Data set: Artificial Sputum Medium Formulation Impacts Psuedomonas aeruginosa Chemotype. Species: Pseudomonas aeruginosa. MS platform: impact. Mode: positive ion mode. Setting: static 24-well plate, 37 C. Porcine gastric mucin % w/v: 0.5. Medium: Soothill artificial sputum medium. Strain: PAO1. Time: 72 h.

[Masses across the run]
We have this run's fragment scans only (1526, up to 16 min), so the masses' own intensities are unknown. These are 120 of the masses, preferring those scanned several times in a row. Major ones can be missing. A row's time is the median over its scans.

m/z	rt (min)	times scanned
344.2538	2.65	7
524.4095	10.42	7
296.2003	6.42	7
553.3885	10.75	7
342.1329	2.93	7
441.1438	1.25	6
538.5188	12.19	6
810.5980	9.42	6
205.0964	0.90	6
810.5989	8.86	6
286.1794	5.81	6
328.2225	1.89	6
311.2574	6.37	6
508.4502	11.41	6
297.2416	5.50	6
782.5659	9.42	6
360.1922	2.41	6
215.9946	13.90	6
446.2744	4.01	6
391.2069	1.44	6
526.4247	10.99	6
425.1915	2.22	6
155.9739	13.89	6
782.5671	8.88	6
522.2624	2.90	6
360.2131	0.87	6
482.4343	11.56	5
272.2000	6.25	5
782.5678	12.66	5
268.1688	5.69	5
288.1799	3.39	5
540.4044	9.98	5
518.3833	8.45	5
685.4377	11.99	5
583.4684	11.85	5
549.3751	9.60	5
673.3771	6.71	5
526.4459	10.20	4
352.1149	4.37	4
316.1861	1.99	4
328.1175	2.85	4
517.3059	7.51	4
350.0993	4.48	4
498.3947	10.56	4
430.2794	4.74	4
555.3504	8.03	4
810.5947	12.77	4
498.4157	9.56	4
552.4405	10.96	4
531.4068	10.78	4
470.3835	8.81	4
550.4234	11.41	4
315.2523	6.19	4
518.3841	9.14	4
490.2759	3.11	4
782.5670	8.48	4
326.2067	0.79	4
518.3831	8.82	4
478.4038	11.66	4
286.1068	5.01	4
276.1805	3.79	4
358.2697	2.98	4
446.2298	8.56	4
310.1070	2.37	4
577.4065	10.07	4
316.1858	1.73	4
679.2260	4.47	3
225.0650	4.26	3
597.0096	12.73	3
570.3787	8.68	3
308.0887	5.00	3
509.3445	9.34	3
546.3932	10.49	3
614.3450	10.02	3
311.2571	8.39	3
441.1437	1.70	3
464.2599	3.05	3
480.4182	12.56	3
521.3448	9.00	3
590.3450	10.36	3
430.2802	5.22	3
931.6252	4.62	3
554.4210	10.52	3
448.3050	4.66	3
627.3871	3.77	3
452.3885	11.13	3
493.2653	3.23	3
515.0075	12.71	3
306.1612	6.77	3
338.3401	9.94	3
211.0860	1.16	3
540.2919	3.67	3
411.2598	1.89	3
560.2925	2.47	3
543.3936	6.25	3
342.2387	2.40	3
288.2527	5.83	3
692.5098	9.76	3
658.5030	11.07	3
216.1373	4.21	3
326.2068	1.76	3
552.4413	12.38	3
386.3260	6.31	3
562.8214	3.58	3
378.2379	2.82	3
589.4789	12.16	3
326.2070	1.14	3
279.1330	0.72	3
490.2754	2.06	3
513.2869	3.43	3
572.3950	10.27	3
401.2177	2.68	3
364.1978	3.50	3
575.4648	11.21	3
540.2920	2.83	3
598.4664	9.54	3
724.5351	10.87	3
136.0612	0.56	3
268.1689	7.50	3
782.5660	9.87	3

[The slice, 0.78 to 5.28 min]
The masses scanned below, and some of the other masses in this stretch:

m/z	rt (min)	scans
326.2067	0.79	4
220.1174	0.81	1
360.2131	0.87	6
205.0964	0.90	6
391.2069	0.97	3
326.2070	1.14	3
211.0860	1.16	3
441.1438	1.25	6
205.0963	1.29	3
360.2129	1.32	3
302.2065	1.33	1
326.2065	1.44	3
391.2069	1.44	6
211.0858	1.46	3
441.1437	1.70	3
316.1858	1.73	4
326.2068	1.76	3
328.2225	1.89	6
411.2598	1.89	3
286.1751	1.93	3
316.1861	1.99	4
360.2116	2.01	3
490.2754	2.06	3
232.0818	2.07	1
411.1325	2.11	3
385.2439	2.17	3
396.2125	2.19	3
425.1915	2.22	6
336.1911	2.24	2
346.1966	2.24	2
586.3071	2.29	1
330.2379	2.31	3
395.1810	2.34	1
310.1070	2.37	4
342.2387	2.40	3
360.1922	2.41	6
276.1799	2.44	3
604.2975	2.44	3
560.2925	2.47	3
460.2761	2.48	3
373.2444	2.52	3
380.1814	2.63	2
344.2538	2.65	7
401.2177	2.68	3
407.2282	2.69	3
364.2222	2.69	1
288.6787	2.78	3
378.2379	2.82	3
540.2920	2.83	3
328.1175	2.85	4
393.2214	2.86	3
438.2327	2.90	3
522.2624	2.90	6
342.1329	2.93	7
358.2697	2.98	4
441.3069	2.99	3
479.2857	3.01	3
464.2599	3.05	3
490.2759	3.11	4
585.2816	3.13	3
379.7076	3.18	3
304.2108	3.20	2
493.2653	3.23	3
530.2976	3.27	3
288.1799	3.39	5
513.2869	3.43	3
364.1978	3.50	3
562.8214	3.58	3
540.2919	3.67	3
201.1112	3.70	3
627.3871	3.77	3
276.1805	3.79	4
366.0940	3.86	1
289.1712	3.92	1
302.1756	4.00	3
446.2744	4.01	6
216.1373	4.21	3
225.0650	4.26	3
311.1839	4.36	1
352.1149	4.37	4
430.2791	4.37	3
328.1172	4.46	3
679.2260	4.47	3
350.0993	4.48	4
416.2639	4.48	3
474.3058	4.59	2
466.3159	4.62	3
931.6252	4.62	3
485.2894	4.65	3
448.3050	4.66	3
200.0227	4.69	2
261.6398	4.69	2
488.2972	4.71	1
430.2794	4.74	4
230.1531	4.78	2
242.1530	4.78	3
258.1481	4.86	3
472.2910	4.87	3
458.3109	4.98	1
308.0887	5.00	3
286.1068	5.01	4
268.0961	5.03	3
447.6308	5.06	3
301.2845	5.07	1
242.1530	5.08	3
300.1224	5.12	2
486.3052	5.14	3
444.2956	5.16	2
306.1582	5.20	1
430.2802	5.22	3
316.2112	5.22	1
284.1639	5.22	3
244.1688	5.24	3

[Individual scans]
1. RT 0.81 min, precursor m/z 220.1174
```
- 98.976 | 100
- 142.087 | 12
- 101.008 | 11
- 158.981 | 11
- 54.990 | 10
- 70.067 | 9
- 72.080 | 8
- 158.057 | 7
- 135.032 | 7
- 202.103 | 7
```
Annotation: Fragments with one fitting formula: 142.087 C7H12NO2+, 72.080 C4H10N+. No confident formula. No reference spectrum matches.

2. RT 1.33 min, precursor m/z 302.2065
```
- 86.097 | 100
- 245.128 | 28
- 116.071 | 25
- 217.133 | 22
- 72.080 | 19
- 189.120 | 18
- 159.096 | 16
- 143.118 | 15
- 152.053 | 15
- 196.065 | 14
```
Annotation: Ion C14H28N3O4+, likely [M+H]+ of C14H27N3O4; structure open. A better scan would help confirm this.
Structure candidates for C14H27N3O4 [M+H]+, most likely first:
- CC(C)CC(N)C(=O)NCC(=O)NC(CC(C)C)C(=O)O 11%
- Leu-Gly-Ile, CCC(C)C(NC(=O)CNC(=O)C(N)CC(C)C)C(=O)O 8%
- Ile-Gly-Leu, CCC(C)C(N)C(=O)NCC(=O)NC(CC(C)C)C(=O)O 4%
- Ile-Gly-Ile, CCC(C)C(N)C(=O)NCC(=O)NC(C(=O)O)C(C)CC 4%
- other 73%
Peak formulas, by exact mass:
- 72.080 C4H10N+
- 86.097 C5H12N+
- 116.071 C5H10NO2+
- 143.118 C7H15N2O+
- 217.133 C13H17N2O+

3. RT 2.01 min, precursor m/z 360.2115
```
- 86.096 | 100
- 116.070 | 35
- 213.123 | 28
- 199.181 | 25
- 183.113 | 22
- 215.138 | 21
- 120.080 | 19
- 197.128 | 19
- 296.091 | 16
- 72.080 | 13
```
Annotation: Ion C16H30N3O6+, likely [M+H]+ of C16H29N3O6; structure open.
Structure candidates for C16H29N3O6 [M+H]+, most likely first:
- Leu-Glu-Val, CC(C)CC(N)C(=O)NC(CCC(=O)O)C(=O)NC(C(=O)O)C(C)C 14%
- Ile-Glu-Val, CCC(C)C(N)C(=O)NC(CCC(=O)O)C(=O)NC(C(=O)O)C(C)C 12%
- Glu-Ile-Val, CCC(C)C(NC(=O)C(N)CCC(=O)O)C(=O)NC(C(=O)O)C(C)C 7%
- Ile-Asp-Ile, CCC(C)C(N)C(=O)NC(CC(=O)O)C(=O)NC(C(=O)O)C(C)CC 6%
- Leu-Leu-Asp, CC(C)CC(N)C(=O)NC(CC(C)C)C(=O)NC(CC(=O)O)C(=O)O 4%
- other 57%
Peak formulas, by exact mass:
- 72.080 C4H10N+
- 86.096 C5H12N+
- 116.070 C5H10NO2+
- 120.080 C8H10N+
- 183.113 C9H15N2O2+
- 197.128 C10H17N2O2+
- 213.123 C10H17N2O3+
- 215.138 C10H19N2O3+

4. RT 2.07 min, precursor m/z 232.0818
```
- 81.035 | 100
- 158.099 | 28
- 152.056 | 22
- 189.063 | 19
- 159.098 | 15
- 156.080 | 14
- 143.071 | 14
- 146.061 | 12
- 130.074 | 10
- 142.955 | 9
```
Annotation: Fragments with one fitting formula: 156.080 C11H10N+, 143.071 C7H11O3+. No confident formula. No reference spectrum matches.

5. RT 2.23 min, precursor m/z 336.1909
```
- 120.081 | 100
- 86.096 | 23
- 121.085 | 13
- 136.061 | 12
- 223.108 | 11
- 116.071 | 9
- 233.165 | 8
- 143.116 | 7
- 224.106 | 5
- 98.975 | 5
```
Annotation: Ion formula probably C17H26N3O4+.
Structure candidates for C17H25N3O4 [M+H]+, most likely first:
- Leu-Phe-Gly, CC(C)CC(N)C(=O)NC(Cc1ccccc1)C(=O)NCC(=O)O 8%
- Leu-Gly-Phe, CC(C)CC(N)C(=O)NCC(=O)NC(Cc1ccccc1)C(=O)O 7%
- Phe-Ala-Val, CC(NC(=O)C(N)Cc1ccccc1)C(=O)NC(C(=O)O)C(C)C 6%
- Gly-Leu-Phe, CC(C)CC(NC(=O)CN)C(=O)NC(Cc1ccccc1)C(=O)O 6%
- Ile-Phe-Gly, CCC(C)C(N)C(=O)NC(Cc1ccccc1)C(=O)NCC(=O)O 5%
- other 68%
Peak formulas, by exact mass:
- 86.096 C5H12N+
- 116.071 C5H10NO2+
- 120.081 C8H10N+
- 136.061 C4H10NO4+
- 223.108 C11H15N2O3+
- 224.106 C15H14NO+
- 233.165 C14H21N2O+

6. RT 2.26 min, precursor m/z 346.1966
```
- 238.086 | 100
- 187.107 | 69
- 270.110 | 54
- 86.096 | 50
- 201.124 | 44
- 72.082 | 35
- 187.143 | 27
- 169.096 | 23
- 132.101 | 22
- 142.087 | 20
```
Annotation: Ion C15H28N3O6+, likely [M+H]+ of C15H27N3O6; structure open.
Peak formulas, by exact mass:
- 72.082 C4H10N+
- 86.096 C5H12N+
- 132.101 C6H14NO2+
- 187.107 C8H15N2O3+
- 187.143 C9H19N2O2+
- 201.124 C9H17N2O3+
- 270.110 C13H18O6+•

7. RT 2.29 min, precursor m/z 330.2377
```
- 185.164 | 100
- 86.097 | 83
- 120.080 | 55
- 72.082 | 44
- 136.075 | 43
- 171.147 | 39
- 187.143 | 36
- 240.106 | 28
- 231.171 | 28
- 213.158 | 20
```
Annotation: Ion C16H32N3O4+, likely [M+H]+ of C16H31N3O4; structure open.
Structure candidates for C16H31N3O4 [M+H]+, most likely first:
- Ile-Val-Val, CCC(C)C(N)C(=O)NC(C(=O)NC(C(=O)O)C(C)C)C(C)C 5%
- Leu-Val-Val, CC(C)CC(N)C(=O)NC(C(=O)NC(C(=O)O)C(C)C)C(C)C 5%
- Val-Ile-Val, CCC(C)C(NC(=O)C(N)C(C)C)C(=O)NC(C(=O)O)C(C)C 4%
- other 86%
Peak formulas, by exact mass:
- 86.097 C5H12N+
- 120.080 C8H10N+
- 136.075 C8H10NO+
- 185.164 C10H21N2O+
- 231.171 C11H23N2O3+

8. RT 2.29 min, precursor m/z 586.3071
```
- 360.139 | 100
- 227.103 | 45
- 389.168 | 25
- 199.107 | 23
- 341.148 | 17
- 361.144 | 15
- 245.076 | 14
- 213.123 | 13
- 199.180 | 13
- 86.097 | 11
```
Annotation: Fragments with one fitting formula: 86.097 C5H12N+. No confident formula. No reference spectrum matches.

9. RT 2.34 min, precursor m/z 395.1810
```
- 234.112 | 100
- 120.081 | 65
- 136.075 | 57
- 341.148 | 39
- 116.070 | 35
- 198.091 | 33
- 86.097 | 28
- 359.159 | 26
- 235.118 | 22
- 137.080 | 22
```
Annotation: Ion C19H27N2O7+, likely [M+H]+ of C19H26N2O7; structure open.
Peak formulas, by exact mass:
- 86.097 C5H12N+
- 116.070 C5H10NO2+
- 120.081 C8H10N+
- 136.075 C8H10NO+
- 198.091 C13H12NO+
- 234.112 C13H16NO3+
- 341.148 C19H21N2O4+
- 359.159 C19H23N2O5+

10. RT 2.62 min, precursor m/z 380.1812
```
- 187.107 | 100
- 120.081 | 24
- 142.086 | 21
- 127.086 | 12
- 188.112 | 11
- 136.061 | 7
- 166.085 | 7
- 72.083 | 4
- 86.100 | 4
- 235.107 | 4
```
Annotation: [M+H]+ of C18H25N3O6; a weak lead is Asp-Val-Phe, CC(C)C(NC(=O)C(N)CC(=O)O)C(=O)NC(Cc1ccccc1)C(=O)O or something close to it.
Peak formulas, by exact mass:
- 120.081 C8H10N+
- 127.086 C6H11N2O+
- 136.061 C4H10NO4+
- 142.086 C7H12NO2+
- 187.107 C8H15N2O3+

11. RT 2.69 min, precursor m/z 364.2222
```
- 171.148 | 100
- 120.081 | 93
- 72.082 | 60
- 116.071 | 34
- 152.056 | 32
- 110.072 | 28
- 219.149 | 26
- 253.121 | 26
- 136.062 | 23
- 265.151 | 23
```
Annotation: Ion C19H30N3O4+, likely [M+H]+ of C19H29N3O4; structure open.
Structure candidates for C19H29N3O4 [M+H]+, most likely first:
- Val-Val-Phe, CC(C)C(N)C(=O)NC(C(=O)NC(Cc1ccccc1)C(=O)O)C(C)C 22%
- Val-Phe-Val, CC(C)C(N)C(=O)NC(Cc1ccccc1)C(=O)NC(C(=O)O)C(C)C 3%
- CCC(NC(=O)C(N)CC(C)C)C(=O)NC(Cc1ccccc1)C(=O)O (in silico) 3%
- other 72%
Peak formulas, by exact mass:
- 116.071 C5H10NO2+
- 120.081 C8H10N+
- 171.148 C9H19N2O+
- 219.149 C13H19N2O+
- 253.121 C17H17O2+

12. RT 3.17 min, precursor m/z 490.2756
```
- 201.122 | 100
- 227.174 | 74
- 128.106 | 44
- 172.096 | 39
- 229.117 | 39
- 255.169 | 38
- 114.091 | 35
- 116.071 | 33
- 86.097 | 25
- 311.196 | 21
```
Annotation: Ion C22H40N3O9+, likely [M+H]+ of C22H39N3O9; structure open. A better scan would help confirm this.
Peak formulas, by exact mass:
- 86.097 C5H12N+
- 114.091 C6H12NO+
- 116.071 C5H10NO2+
- 128.106 C7H14NO+
- 201.122 C9H17N2O3+
- 229.117 C10H17N2O4+
- 255.169 C13H23N2O3+
- 311.196 C16H27N2O4+

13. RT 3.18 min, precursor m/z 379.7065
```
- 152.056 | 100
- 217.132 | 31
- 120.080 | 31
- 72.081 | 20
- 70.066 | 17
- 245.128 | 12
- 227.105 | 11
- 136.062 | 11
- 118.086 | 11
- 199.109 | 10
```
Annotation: Fragments with one fitting formula: 120.080 C8H10N+, 118.086 C5H12NO2+, 72.081 C4H10N+, 70.066 C4H8N+. Possible markers: 120.080 (phenylalanine immonium), 70.066 (proline immonium). No confident formula. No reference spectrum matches.

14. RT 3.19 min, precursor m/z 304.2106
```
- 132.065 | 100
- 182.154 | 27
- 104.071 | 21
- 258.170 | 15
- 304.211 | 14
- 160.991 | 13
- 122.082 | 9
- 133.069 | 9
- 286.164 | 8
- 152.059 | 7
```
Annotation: Ion formula probably C15H30NO5+.
Peak formulas, by exact mass:
- 104.071 C4H10NO2+
- 132.065 C5H10NO3+
- 182.154 C11H20NO+
- 258.170 C13H24NO4+
- 304.211 precursor

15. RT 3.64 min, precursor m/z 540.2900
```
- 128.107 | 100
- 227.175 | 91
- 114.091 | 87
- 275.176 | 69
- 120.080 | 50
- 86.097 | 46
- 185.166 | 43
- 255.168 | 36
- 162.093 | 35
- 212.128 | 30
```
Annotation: Fragments with one fitting formula: 128.107 C7H14NO+, 86.097 C5H12N+. Possible markers: 86.097 (leucine or isoleucine immonium). No confident formula. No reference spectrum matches.

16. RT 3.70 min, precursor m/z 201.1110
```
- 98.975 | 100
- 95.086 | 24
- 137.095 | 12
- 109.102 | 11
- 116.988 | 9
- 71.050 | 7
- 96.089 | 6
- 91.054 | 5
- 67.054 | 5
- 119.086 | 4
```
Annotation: Ion formula probably C10H17O4+. The call may need more than this one scan. Much of the strong signal is not assigned to this ion.

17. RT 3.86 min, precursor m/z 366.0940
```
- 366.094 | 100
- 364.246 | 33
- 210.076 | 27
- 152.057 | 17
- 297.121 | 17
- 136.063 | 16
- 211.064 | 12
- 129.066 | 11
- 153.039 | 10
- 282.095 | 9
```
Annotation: Fragments with one fitting formula: 129.066 C5H9N2O2+. No confident formula. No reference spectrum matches.

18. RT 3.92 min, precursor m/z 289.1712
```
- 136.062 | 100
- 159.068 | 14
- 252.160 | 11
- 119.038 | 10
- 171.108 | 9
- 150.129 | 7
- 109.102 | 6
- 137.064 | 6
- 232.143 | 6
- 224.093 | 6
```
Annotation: Fragments with one fitting formula: 109.102 C8H13+. No confident formula. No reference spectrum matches.

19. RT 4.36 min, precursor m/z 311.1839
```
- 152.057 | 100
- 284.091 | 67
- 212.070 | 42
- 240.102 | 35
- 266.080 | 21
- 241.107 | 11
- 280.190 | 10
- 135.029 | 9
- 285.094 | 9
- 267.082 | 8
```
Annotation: Ion formula probably C17H27O5+. The call may need more than this one scan. Much of the strong signal is not assigned to this ion.

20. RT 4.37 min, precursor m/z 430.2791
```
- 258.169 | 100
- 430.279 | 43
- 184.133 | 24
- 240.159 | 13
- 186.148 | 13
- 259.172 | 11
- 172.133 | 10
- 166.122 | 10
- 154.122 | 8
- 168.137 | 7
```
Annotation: Tentative formulas, best first: C22H40NO7+, score 0.69. Under C22H40NO7+: fragment formulas: 258.169 C13H24NO4+, 240.159 C13H22NO3+, 186.148 C10H20NO2+, 184.133 C10H18NO2+, 172.133 C9H18NO2+, 166.122 C10H16NO+, 154.122 C9H16NO+. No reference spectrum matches.

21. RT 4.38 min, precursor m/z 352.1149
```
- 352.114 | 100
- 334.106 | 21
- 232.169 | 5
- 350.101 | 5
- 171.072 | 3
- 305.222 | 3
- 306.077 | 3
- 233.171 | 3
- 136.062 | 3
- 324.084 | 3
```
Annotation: Ion formula probably C18H19NNaO5+. A better scan would help confirm this.

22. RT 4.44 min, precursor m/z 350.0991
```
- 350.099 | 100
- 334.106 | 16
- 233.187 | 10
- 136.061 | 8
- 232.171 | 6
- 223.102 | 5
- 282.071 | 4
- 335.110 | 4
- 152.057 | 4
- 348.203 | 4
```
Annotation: Ion formula probably C18H17NNaO5+. A better scan would help confirm this.

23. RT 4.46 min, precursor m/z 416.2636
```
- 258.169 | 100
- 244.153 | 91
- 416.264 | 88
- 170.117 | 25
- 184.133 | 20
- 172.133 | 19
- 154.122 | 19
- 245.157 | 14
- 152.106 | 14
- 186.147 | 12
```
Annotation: Tentative formulas, best first: C21H38NO7+, score 0.84. If right, neutral C21H37NO7, [M+H]+. Under C21H38NO7+: fragment formulas: 258.169 C13H24NO4+, 244.153 C12H22NO4+, 184.133 C10H18NO2+, 172.133 C9H18NO2+, 170.117 C9H16NO2+, 154.122 C9H16NO+, 152.106 C9H14NO+. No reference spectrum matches.

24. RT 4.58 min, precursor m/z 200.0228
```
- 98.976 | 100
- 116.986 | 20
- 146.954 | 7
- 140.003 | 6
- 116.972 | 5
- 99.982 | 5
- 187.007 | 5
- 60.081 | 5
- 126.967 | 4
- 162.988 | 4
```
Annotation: Reads as inorganic or metal-containing ion.

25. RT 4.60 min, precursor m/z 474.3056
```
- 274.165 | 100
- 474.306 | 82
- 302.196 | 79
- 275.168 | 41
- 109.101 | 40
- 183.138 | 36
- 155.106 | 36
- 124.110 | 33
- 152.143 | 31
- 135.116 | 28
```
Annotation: Fragments with one fitting formula: 152.143 C10H18N+, 135.116 C10H15+, 109.101 C8H13+. No confident formula. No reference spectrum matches.

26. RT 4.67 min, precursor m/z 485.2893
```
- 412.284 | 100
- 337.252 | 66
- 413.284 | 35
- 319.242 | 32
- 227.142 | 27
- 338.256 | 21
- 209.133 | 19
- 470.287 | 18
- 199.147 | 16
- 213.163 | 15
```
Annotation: Ion formula probably C29H41O6+. The call may need more than this one scan.

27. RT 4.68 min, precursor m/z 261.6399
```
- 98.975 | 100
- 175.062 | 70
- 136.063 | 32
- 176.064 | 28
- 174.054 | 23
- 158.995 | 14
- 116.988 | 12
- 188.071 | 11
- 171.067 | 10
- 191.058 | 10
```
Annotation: Reads as inorganic or metal-containing ion. A better scan would help confirm this.

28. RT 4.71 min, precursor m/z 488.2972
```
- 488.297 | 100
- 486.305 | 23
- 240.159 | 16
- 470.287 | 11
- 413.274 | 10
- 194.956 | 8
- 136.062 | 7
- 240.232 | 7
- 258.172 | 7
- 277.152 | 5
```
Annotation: Composition C26H43NNaO6+; not identified further. Class: Steroids and steroid derivatives. A better scan would help confirm this.
Peak formulas, by exact mass:
- 240.159 C13H22NO3+
- 240.232 C15H30NO+
- 470.287 C26H41NNaO5+
- 488.297 precursor

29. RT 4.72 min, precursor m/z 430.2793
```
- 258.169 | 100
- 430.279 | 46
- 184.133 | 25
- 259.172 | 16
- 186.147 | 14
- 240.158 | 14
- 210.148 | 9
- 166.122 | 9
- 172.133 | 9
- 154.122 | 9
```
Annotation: Ion formula probably C23H36N5O3+. A better scan would help confirm this.
Peak formulas, by exact mass:
- 154.122 C9H16NO+
- 166.122 C10H16NO+
- 172.133 C9H18NO2+
- 184.133 C10H18NO2+
- 210.148 C12H20NO2+
- 240.158 C13H22NO3+
- 430.279 precursor

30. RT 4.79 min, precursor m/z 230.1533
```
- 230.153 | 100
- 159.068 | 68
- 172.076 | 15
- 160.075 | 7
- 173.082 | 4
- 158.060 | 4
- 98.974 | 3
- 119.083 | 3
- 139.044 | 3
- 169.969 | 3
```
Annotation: Ion C15H20NO+, likely [M+H]+ of C15H19NO; structure open. A better scan would help confirm this.
Structure candidates for C15H19NO [M+H]+, most likely first:
- 2-hexyl-1H-quinolin-4-one, CCCCCCc1cc(=O)c2ccccc2[nH]1 (in silico) 14%
- other 86%
Peak formulas, by exact mass:
- 158.060 C10H8NO+
- 159.068 C10H9NO+•
- 160.075 C10H10NO+
- 172.076 C11H10NO+
- 230.153 precursor

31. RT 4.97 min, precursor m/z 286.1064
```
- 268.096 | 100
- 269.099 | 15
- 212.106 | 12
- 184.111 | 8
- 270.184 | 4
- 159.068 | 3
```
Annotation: Likely Coumarin 343, O=C(O)c1cc2cc3c4c(c2oc1=O)CCCN4CCC3 (C16H15NO4, [M+H]+).
Structure candidates for C16H15NO4 [M+H]+, most likely first:
- Coumarin 343, O=C(O)c1cc2cc3c4c(c2oc1=O)CCCN4CCC3 82%
- other 18%
Peak formulas, by exact mass:
- 184.111 C13H14N+
- 212.106 C14H14NO+
- 268.096 C16H14NO3+

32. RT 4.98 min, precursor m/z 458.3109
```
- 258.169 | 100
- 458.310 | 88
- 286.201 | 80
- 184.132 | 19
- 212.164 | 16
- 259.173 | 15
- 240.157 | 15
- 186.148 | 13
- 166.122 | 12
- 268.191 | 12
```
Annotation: Tentative formulas, best first: C24H44NO7+, score 0.26. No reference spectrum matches.

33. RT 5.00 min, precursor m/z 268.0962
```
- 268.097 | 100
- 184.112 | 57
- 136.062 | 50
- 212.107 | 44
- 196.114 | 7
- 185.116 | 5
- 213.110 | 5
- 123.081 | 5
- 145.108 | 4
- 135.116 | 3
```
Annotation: Appears at about the same time as scan 31, and together they fit one molecule, C16H15NO4, as [M+H]+ there and [M+H-H2O]+ here. That would make the ion C16H14NO3+.
Structure candidates for C16H15NO4 [M+H-H2O]+, most likely first:
- Coumarin 343, O=C(O)c1cc2cc3c4c(c2oc1=O)CCCN4CCC3 46%
- other 54%
Peak formulas, by exact mass:
- 184.112 C13H14N+
- 212.107 C14H14NO+
- 268.097 precursor

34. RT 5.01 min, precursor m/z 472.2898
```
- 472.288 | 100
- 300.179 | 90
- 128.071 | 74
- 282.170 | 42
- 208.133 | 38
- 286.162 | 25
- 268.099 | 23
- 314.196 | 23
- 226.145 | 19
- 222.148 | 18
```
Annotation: Fragments with one fitting formula: 128.071 C6H10NO2+. No confident formula. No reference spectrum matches.

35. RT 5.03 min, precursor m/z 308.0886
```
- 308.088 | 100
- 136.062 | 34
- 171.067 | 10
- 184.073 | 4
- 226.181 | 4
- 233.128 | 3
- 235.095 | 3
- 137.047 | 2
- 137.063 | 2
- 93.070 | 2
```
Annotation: Comes out with scan 31, and together they fit one molecule, C16H15NO4, as [M+H]+ there and [M+Na]+ here. So this ion is probably C16H15NNaO4+.

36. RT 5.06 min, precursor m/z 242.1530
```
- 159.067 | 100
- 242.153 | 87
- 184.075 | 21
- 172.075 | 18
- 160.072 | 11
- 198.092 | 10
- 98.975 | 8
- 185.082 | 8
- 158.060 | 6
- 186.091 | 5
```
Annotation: Composition C16H20NO+; not identified further. Class: Quinolines and derivatives.
Peak formulas, by exact mass:
- 158.060 C10H8NO+
- 159.067 C10H9NO+•
- 172.075 C11H10NO+
- 184.075 C12H10NO+
- 186.091 C12H12NO+
- 198.092 C13H12NO+
- 242.153 precursor

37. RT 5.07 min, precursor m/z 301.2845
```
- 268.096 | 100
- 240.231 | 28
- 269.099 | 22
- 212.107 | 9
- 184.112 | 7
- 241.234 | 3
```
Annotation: Ion formula probably C17H37N2O2+. Much of the strong signal is not assigned to this ion.

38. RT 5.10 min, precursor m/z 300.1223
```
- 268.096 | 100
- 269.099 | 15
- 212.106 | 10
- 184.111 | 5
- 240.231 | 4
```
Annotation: Ion C17H18NO4+, likely [M+H]+ of C17H17NO4; structure open. Class: Coumarins and derivatives.
Structure candidates for C17H17NO4 [M+H]+, most likely first:
- COC(=O)c1cc2cc3c4c(c2oc1=O)CCCN4CCC3 (in silico) 20%
- other 80%
Peak formulas, by exact mass:
- 184.111 C13H14N+
- 212.106 C14H14NO+
- 268.096 C16H14NO3+

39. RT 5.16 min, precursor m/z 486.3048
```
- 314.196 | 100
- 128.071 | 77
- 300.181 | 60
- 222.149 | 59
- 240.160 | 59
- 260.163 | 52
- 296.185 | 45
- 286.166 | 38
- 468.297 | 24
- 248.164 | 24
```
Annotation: Level 4: C25H43NO8 | [M+H]+.
Peak formulas, by exact mass:
- 128.071 C6H10NO2+
- 222.149 C13H20NO2+
- 240.160 C13H22NO3+
- 248.164 C15H22NO2+
- 260.163 C16H22NO2+
- 286.166 C14H24NO5+
- 296.185 C16H26NO4+
- 300.181 C15H26NO5+
- 314.196 C16H28NO5+
- 468.297 C25H42NO7+

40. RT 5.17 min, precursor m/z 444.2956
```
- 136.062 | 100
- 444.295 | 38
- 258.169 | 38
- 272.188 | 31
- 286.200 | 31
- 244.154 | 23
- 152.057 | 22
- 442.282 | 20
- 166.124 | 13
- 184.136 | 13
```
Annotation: No confident formula. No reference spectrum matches.

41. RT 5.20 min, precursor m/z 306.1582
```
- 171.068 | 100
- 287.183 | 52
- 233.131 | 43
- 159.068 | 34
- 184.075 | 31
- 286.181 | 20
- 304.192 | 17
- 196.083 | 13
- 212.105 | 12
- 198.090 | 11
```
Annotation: No confident formula. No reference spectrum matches.

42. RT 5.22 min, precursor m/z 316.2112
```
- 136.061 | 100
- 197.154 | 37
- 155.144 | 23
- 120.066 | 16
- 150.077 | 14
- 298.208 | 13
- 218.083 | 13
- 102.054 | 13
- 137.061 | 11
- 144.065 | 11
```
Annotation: Ion C16H30NO5+, likely [M+H]+ of C16H29NO5; structure open.
Peak formulas, by exact mass:
- 102.054 C4H8NO2+
- 120.066 C4H10NO3+
- 136.061 C4H10NO4+
- 144.065 C6H10NO3+
- 150.077 C5H12NO4+
- 197.154 C12H21O2+

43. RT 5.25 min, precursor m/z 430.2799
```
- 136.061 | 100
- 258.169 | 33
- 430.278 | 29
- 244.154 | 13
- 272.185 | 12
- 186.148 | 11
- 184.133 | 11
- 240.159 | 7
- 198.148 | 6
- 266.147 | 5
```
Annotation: Ion C23H36N5O3+, likely [M+H]+ of C23H35N5O3; structure open.
Peak formulas, by exact mass:
- 136.061 C5H6N5+
- 184.133 C10H18NO2+
- 186.148 C10H20NO2+
- 198.148 C11H20NO2+
- 240.159 C13H22NO3+
- 272.185 C15H22N5+
- 430.278 precursor

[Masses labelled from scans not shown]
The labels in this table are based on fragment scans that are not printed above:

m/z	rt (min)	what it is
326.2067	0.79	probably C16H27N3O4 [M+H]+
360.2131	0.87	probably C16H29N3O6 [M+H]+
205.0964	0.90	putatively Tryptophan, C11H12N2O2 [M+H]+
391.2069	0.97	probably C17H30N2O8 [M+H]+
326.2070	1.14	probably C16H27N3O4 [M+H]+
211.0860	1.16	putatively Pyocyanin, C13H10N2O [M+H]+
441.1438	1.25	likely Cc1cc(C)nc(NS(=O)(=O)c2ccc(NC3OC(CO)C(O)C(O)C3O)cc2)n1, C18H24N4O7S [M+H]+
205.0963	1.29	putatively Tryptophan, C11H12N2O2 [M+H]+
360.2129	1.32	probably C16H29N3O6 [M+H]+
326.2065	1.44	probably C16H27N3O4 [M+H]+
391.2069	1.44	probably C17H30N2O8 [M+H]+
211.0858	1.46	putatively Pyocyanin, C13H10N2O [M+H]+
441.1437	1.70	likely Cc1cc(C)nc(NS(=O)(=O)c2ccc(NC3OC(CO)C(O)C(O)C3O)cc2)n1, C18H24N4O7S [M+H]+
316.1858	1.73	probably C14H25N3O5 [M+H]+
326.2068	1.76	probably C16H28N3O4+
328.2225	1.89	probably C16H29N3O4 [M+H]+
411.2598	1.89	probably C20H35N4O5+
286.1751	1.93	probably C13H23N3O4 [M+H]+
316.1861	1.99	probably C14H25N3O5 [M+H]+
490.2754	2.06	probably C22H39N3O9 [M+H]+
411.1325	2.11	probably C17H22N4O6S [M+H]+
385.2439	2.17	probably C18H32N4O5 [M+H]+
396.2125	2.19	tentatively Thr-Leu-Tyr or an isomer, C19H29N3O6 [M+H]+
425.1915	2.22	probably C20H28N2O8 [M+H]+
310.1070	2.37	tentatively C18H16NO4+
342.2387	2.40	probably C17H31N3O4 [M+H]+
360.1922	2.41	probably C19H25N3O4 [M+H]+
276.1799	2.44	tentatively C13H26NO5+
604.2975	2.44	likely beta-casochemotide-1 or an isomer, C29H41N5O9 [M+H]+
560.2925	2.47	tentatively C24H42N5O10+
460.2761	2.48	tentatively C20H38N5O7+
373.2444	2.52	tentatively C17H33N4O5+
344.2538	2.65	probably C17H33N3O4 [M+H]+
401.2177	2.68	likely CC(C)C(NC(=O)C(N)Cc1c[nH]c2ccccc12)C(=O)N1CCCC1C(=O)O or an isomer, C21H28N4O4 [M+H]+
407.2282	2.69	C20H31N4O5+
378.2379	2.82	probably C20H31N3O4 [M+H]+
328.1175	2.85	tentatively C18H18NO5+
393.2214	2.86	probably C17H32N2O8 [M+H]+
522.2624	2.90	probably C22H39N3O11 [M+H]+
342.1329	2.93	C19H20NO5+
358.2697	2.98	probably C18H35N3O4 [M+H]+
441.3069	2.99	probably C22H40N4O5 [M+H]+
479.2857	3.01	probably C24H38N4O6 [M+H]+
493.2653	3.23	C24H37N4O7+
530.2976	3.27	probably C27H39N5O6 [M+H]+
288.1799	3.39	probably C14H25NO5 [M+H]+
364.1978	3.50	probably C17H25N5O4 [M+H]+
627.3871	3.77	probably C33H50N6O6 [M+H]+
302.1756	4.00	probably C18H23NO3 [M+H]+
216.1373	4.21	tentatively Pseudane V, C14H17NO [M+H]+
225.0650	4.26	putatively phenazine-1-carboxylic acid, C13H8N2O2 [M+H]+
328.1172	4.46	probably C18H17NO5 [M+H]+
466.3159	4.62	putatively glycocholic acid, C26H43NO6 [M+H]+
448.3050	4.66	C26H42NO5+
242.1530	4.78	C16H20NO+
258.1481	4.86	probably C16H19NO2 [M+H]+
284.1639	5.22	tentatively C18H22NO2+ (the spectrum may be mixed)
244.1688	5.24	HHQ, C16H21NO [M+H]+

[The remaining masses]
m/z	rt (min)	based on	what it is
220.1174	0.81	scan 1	unlabelled
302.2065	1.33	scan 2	probably C14H27N3O4 [M+H]+
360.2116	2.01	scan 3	probably C16H29N3O6 [M+H]+
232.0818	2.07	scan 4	unlabelled
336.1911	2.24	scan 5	tentatively C17H26N3O4+
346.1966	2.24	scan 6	probably C15H27N3O6 [M+H]+
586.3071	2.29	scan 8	unlabelled
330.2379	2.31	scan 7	probably C16H31N3O4 [M+H]+
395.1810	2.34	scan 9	probably C19H26N2O7 [M+H]+
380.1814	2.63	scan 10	tentatively Asp-Val-Phe or an isomer, C18H25N3O6 [M+H]+
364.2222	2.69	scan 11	probably C19H29N3O4 [M+H]+
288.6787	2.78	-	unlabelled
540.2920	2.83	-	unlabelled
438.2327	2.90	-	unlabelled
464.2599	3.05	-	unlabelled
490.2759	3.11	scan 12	probably C22H39N3O9 [M+H]+
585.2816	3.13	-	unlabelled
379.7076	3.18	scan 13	unlabelled
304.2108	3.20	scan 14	tentatively C15H30NO5+
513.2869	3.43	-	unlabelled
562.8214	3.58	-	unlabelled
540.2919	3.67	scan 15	unlabelled
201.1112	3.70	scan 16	tentatively C10H17O4+ (the spectrum may be mixed)
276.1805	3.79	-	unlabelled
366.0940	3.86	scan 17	unlabelled
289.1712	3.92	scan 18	unlabelled
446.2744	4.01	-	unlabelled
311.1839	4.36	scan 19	tentatively C17H27O5+ (the spectrum may be mixed)
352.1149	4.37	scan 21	tentatively C18H19NNaO5+
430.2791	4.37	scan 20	unlabelled
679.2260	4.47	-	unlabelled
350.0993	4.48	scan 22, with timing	probably [M+Na]+ of the molecule that gives 328.1172 (C18H17NO5)
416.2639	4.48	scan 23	unlabelled
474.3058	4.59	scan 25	unlabelled
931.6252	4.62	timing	probably [2M+H]+ of the molecule that gives 466.3159 (putatively glycocholic acid)
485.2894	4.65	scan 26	tentatively C29H41O6+
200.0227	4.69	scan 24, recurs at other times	probably an inorganic or metal-containing ion (perhaps background, or a peak's tail)
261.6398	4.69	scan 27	probably an inorganic or metal-containing ion
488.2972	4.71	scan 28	probably C26H43NNaO6+
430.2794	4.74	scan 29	tentatively C23H36N5O3+
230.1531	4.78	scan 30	probably C15H19NO [M+H]+
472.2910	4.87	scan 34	unlabelled
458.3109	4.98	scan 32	unlabelled
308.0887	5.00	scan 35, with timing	probably [M+Na]+ of the molecule that gives 286.1068 (likely Coumarin 343), usually a lab contaminant
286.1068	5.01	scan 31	likely Coumarin 343, C16H15NO4 [M+H]+, usually a lab contaminant
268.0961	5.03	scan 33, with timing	probably [M+H-H2O]+ of the molecule that gives 286.1068 (likely Coumarin 343), usually a lab contaminant
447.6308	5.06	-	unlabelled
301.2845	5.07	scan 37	tentatively C17H37N2O2+ (the spectrum may be mixed)
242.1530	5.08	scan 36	C16H20NO+
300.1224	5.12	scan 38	probably C17H17NO4 [M+H]+
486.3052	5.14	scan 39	probably C25H43NO8 [M+H]+
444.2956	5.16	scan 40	unlabelled
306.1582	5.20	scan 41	unlabelled
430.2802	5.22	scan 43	probably C23H35N5O3 [M+H]+
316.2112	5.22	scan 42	probably C16H29NO5 [M+H]+

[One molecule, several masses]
- At 4.46 min, 2 masses probably come from one molecule, C18H17NO5: 328.1172 [M+H]+ and 350.0993 [M+Na]+.
- At 4.62 min, 2 masses probably come from one molecule, putatively glycocholic acid (C26H43NO6): 466.3159 [M+H]+ and 931.6252 [2M+H]+.
- At 5.01 min, 3 masses probably come from one molecule, likely Coumarin 343 (C16H15NO4), usually a lab contaminant: 286.1068 [M+H]+, 308.0887 [M+Na]+ and 268.0961 [M+H-H2O]+.